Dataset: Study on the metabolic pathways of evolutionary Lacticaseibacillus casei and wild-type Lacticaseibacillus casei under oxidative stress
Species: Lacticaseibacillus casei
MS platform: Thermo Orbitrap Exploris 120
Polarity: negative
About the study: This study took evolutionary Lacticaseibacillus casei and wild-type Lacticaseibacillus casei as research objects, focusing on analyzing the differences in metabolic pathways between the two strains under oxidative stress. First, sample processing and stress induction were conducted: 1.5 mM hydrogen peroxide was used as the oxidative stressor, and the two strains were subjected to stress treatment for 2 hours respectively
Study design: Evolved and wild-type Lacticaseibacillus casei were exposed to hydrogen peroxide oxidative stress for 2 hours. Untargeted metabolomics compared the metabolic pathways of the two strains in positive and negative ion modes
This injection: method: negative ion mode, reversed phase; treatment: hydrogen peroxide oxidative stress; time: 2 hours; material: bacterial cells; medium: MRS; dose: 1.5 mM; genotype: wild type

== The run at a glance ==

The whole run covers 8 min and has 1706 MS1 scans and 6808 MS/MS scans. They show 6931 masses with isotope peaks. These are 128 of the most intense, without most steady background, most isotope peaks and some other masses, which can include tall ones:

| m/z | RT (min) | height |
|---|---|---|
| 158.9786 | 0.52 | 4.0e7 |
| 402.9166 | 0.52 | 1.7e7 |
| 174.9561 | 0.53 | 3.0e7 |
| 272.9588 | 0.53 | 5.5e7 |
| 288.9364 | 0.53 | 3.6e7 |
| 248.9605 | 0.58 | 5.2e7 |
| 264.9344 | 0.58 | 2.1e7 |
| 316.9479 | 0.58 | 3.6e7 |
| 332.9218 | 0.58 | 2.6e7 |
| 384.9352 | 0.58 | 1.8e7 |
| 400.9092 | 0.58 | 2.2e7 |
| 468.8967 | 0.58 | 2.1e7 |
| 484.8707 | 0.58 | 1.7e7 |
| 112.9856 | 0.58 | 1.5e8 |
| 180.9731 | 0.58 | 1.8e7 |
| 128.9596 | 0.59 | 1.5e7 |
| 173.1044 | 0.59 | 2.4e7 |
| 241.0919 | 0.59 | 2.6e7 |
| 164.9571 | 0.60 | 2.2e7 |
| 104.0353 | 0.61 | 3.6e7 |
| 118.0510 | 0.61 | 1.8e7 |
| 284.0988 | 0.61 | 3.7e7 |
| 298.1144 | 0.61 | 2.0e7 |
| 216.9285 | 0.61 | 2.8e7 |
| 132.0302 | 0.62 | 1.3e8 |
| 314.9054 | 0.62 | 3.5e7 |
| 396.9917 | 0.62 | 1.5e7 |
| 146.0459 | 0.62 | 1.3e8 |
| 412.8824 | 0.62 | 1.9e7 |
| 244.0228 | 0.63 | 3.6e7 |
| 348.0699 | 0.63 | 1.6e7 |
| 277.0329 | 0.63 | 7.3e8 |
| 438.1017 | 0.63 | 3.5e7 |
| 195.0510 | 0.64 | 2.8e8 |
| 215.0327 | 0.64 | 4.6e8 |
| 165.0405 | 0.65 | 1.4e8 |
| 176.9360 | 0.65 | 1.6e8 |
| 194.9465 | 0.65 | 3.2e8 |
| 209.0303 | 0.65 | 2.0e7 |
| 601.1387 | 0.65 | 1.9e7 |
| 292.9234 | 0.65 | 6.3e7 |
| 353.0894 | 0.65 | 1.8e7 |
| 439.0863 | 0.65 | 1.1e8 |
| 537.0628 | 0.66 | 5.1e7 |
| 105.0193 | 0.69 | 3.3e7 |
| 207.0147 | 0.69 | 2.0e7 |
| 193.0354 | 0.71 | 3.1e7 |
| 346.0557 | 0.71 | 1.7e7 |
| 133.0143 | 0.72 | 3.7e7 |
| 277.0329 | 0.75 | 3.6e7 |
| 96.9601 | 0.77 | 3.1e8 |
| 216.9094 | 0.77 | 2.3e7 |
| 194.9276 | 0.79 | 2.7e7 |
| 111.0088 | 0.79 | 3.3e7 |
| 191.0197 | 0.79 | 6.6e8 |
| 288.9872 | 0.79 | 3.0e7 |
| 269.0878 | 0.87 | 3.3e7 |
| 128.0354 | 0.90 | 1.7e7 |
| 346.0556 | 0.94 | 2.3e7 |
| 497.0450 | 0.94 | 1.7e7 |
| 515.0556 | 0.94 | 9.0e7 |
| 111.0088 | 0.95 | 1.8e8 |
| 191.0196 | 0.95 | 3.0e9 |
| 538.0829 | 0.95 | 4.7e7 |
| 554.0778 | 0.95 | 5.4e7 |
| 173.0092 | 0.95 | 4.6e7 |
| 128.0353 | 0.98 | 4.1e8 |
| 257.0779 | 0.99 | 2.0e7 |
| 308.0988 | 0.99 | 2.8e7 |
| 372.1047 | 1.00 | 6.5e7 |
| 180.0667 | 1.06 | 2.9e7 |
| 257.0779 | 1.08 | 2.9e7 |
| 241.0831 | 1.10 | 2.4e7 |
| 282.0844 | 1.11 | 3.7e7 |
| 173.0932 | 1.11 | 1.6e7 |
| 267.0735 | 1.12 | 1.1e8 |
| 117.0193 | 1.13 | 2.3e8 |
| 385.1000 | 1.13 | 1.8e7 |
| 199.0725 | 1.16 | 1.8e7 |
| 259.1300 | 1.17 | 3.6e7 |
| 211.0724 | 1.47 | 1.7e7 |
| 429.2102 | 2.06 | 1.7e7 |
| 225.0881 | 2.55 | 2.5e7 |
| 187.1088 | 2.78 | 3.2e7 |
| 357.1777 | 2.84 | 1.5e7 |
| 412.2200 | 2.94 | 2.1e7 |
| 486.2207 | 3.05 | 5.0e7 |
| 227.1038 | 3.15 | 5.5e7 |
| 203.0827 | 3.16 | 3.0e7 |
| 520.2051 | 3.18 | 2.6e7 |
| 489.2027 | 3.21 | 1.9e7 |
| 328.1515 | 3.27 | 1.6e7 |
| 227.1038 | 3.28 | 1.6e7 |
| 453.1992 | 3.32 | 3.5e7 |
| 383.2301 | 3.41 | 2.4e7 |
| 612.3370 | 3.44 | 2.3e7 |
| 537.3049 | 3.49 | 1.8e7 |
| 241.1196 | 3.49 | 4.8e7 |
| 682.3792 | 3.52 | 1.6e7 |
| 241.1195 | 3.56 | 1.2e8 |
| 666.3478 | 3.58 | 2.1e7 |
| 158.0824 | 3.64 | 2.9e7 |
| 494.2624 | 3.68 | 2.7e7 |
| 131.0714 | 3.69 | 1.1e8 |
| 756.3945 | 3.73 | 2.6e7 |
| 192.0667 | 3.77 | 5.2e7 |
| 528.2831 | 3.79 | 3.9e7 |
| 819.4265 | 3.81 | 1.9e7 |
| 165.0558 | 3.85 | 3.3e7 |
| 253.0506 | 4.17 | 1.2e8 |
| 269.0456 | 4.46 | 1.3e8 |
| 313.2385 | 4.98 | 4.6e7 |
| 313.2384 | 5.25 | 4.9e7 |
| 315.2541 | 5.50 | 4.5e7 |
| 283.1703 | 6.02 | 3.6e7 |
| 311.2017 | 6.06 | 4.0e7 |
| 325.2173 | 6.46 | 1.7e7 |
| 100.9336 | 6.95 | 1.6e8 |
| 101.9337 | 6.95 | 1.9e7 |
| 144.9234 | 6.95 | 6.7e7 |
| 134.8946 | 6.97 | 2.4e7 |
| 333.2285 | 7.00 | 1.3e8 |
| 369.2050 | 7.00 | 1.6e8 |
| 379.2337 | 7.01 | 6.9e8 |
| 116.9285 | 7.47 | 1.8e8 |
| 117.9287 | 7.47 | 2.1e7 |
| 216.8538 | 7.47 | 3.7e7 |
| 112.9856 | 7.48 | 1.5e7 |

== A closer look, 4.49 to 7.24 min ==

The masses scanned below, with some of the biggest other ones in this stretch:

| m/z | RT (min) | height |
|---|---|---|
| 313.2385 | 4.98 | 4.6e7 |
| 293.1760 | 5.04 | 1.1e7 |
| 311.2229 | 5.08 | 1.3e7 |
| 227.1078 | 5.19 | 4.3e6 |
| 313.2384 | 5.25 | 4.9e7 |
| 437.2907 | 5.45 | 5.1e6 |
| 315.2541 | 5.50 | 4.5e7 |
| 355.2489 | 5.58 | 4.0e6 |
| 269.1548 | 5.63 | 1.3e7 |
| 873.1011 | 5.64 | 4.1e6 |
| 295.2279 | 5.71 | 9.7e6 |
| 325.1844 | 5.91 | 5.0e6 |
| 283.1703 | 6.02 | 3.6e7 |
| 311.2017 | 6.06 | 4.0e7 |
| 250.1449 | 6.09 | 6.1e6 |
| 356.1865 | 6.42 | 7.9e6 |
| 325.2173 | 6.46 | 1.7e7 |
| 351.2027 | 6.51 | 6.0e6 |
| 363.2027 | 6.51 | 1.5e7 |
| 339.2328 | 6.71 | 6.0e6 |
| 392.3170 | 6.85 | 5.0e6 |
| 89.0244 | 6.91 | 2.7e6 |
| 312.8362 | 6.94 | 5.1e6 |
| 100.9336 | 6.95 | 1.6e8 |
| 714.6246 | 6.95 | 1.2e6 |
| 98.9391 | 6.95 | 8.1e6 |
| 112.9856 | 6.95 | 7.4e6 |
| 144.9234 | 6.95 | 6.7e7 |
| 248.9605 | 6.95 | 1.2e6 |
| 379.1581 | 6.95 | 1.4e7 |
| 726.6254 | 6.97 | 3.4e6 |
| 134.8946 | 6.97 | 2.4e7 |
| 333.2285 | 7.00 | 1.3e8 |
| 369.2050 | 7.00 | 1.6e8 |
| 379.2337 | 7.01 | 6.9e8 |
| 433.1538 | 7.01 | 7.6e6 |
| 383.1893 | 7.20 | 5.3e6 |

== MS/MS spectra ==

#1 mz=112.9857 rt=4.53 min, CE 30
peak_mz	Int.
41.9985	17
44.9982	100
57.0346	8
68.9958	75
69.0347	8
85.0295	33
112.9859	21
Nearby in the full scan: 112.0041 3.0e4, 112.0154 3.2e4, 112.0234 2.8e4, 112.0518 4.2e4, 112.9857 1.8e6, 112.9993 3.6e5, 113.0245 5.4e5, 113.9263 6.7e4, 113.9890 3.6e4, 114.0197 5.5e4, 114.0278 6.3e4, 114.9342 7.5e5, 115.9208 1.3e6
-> Ion formula C2H2NaO4-; adduct and structure open. This ion alone may not settle the call.
Assigned peaks: 44.9982 = CHO2- | 68.9958 = CH2NaO2- | 112.9859 = C2H2NaO4- (precursor)

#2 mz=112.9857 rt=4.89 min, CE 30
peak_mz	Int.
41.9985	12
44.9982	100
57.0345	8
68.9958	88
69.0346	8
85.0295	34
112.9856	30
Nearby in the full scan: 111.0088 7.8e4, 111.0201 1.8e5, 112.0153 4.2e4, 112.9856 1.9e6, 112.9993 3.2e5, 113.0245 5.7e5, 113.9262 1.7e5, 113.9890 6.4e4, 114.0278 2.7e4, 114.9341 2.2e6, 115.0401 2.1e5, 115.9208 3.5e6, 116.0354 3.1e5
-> Ion formula C2H2NaO4-; adduct and structure open. This ion alone may not settle the call.
Assigned peaks: 44.9982 = CHO2- | 68.9958 = CH2NaO2- | 112.9856 = C2H2NaO4- (precursor)

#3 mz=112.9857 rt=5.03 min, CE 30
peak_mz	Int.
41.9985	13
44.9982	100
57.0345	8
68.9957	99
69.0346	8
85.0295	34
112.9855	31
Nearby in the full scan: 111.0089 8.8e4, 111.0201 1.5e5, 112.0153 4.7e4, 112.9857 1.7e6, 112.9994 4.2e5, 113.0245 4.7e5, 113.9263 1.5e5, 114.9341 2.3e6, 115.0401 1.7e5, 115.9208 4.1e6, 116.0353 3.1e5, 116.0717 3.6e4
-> Ion formula C2F3O2-; adduct and structure open.

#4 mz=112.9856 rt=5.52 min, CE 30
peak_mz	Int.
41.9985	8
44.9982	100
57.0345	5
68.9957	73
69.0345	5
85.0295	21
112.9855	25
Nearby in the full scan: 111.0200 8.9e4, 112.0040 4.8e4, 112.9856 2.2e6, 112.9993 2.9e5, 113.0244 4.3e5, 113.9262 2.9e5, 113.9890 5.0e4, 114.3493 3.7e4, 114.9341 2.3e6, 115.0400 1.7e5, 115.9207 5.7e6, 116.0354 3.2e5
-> Ion formula C2F3O2-; adduct and structure open.

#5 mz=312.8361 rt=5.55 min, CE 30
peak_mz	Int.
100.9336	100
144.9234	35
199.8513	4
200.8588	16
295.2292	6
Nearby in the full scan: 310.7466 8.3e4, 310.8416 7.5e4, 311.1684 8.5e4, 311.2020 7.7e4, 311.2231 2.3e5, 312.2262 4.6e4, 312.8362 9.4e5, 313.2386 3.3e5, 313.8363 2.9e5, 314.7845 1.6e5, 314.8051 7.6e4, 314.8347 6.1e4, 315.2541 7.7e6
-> Reads as inorganic or metal-containing ion.

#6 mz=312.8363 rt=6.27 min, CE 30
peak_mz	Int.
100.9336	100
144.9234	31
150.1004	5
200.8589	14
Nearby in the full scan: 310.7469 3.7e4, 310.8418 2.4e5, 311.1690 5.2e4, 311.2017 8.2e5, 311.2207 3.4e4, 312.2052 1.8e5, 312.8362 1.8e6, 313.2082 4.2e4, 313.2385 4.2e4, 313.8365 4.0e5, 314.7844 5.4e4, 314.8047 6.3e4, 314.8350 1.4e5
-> Reads as inorganic or metal-containing ion.

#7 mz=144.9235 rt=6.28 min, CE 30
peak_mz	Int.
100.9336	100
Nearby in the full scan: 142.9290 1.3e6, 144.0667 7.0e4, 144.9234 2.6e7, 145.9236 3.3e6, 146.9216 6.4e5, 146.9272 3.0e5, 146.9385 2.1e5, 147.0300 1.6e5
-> Reads as inorganic or metal-containing ion. This scan alone may not settle the call.

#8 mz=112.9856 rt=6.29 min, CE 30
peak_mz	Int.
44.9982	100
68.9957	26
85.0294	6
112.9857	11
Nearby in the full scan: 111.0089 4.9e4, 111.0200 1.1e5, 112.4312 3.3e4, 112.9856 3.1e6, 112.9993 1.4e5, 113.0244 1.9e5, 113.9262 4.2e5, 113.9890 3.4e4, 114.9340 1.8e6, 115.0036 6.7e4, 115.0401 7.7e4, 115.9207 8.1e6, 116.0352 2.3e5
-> Ion formula C2F3O2-; adduct and structure open. Much of the strong signal is not assigned to this ion.

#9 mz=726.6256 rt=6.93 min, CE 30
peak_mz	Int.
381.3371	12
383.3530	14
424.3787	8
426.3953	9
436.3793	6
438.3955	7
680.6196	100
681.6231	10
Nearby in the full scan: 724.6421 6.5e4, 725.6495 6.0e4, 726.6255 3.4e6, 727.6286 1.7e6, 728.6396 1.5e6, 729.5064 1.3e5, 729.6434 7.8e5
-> Ion formula C43H84NO7-; adduct and structure open. Likely class: Sphingolipids.
Assigned peaks: 381.3371 = C24H45O3- | 383.3530 = C24H47O3- | 424.3787 = C26H50NO3- | 426.3953 = C26H52NO3- | 436.3793 = C27H50NO3- | 438.3955 = C27H52NO3- | 680.6196 = C42H82NO5-

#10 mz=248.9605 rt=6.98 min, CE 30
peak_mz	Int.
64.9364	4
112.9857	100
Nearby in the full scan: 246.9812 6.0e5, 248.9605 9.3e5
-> Reads as inorganic or metal-containing ion.

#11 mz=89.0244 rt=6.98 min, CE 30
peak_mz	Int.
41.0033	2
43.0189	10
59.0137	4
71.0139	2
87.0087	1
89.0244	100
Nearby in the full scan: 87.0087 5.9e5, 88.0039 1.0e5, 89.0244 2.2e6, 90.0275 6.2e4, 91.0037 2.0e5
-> Ion formula C3H5O3-; adduct and structure open. Possibly formed in the source.
Assigned peaks: 41.0033 = C2HO- | 43.0189 = C2H3O- | 59.0137 = C2H3O2- | 71.0139 = C3H3O2- | 89.0244 = C3H5O3- (precursor)

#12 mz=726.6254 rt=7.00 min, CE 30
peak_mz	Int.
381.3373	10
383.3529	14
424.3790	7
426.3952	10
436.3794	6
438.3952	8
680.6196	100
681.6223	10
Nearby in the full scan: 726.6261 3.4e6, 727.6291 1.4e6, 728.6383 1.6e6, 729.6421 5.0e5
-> Ion formula C43H84NO7-; adduct and structure open. Likely class: Sphingolipids.
Assigned peaks: 381.3373 = C24H45O3- | 383.3529 = C24H47O3- | 424.3790 = C26H50NO3- | 426.3952 = C26H52NO3- | 436.3794 = C27H50NO3- | 438.3952 = C27H52NO3- | 680.6196 = C42H82NO5-

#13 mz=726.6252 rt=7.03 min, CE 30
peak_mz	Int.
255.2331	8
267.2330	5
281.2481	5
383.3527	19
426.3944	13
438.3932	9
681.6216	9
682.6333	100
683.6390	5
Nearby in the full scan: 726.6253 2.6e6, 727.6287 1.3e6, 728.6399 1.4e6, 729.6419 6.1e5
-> Ion formula C43H84NO7-; adduct and structure open.

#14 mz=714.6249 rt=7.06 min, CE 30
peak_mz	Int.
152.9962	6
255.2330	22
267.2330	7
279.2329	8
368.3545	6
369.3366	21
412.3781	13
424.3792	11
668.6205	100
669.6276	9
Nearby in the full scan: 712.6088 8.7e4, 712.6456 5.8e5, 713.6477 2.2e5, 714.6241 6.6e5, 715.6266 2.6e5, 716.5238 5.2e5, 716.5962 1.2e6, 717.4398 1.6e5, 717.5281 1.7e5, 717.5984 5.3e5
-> Ion formula C42H84NO7-; adduct and structure open. Likely class: Sphingolipids.
Assigned peaks: 255.2330 = C16H31O2- | 267.2330 = C17H31O2- | 279.2329 = C18H31O2- | 368.3545 = C23H46NO2- | 369.3366 = C23H45O3- | 424.3792 = C26H50NO3- | 668.6205 = C41H82NO5-

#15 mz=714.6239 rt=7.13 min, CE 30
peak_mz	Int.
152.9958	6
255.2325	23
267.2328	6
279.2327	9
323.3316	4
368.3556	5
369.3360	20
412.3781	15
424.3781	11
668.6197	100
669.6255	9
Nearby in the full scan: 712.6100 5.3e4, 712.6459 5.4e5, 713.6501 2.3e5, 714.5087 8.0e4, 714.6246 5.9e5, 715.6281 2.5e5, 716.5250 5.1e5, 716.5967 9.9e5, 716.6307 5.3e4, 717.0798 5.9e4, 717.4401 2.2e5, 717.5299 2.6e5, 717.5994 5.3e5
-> Ion formula C42H84NO7-; adduct and structure open. Likely class: Sphingolipids.
Assigned peaks: 255.2325 = C16H31O2- | 267.2328 = C17H31O2- | 279.2327 = C18H31O2- | 323.3316 = C22H43O- | 668.6197 = C41H82NO5-

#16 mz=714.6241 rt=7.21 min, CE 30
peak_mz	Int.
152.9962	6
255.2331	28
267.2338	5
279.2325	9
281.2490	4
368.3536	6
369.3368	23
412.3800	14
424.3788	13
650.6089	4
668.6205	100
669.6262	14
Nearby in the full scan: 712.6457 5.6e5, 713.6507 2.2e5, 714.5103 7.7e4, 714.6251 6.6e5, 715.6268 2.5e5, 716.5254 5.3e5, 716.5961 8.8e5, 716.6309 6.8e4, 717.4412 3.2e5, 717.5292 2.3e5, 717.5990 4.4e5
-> Ion formula C42H84NO7-; adduct and structure open. Likely class: Sphingolipids.
Assigned peaks: 255.2331 = C16H31O2- | 267.2338 = C17H31O2- | 279.2325 = C18H31O2- | 281.2490 = C18H33O2- | 368.3536 = C23H46NO2- | 369.3368 = C23H45O3- | 412.3800 = C25H50NO3- | 424.3788 = C26H50NO3- | 650.6089 = C41H80NO4- | 668.6205 = C41H82NO5-

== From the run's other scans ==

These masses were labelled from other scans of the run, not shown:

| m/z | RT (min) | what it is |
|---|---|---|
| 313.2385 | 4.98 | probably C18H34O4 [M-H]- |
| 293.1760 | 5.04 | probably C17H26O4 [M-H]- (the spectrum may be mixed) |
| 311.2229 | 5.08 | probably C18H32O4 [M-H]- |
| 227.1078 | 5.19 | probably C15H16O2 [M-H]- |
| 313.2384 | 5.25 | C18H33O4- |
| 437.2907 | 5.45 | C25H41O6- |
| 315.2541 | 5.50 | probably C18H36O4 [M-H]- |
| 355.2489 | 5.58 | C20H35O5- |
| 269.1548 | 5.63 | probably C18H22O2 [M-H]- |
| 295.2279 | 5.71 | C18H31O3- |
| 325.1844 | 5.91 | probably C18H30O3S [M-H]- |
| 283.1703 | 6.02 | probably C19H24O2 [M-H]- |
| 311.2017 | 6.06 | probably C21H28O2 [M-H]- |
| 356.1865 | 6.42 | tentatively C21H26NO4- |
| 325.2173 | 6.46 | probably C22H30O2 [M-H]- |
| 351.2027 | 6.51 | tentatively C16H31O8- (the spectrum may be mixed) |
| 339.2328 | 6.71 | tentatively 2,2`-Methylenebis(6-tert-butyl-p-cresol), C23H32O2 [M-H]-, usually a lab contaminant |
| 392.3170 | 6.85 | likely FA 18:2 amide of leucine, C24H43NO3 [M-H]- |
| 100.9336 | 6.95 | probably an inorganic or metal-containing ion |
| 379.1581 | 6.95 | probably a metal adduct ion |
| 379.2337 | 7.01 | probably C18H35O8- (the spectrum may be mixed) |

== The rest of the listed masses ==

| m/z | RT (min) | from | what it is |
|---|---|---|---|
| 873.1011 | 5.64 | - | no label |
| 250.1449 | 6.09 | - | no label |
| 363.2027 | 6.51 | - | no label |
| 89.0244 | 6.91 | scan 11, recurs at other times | C3H5O3- (perhaps background, or a peak's tail) |
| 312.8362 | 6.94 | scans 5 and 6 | probably an inorganic or metal-containing ion |
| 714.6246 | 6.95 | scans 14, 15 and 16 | C42H84NO7- |
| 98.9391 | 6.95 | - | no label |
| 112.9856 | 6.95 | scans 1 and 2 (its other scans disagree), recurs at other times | probably C2H2NaO4- (perhaps background, or a peak's tail) |
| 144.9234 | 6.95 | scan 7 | probably an inorganic or metal-containing ion |
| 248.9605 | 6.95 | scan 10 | probably an inorganic or metal-containing ion |
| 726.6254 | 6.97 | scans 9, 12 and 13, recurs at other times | C43H84NO7- (perhaps background, or a peak's tail) |
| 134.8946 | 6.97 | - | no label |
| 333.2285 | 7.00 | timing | probably [M-H]- of the molecule that gives 379.2337 (C17H34O6) |
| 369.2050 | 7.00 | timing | probably [M+Cl]- of the molecule that gives 379.2337 (C17H34O6) |
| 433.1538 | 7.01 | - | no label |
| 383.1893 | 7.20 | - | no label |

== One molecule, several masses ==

- At 7.01 min, 3 masses probably come from one molecule, C17H34O6: 379.2337 [M+HCOO]-, 333.2285 [M-H]- and 369.2050 [M+Cl]-.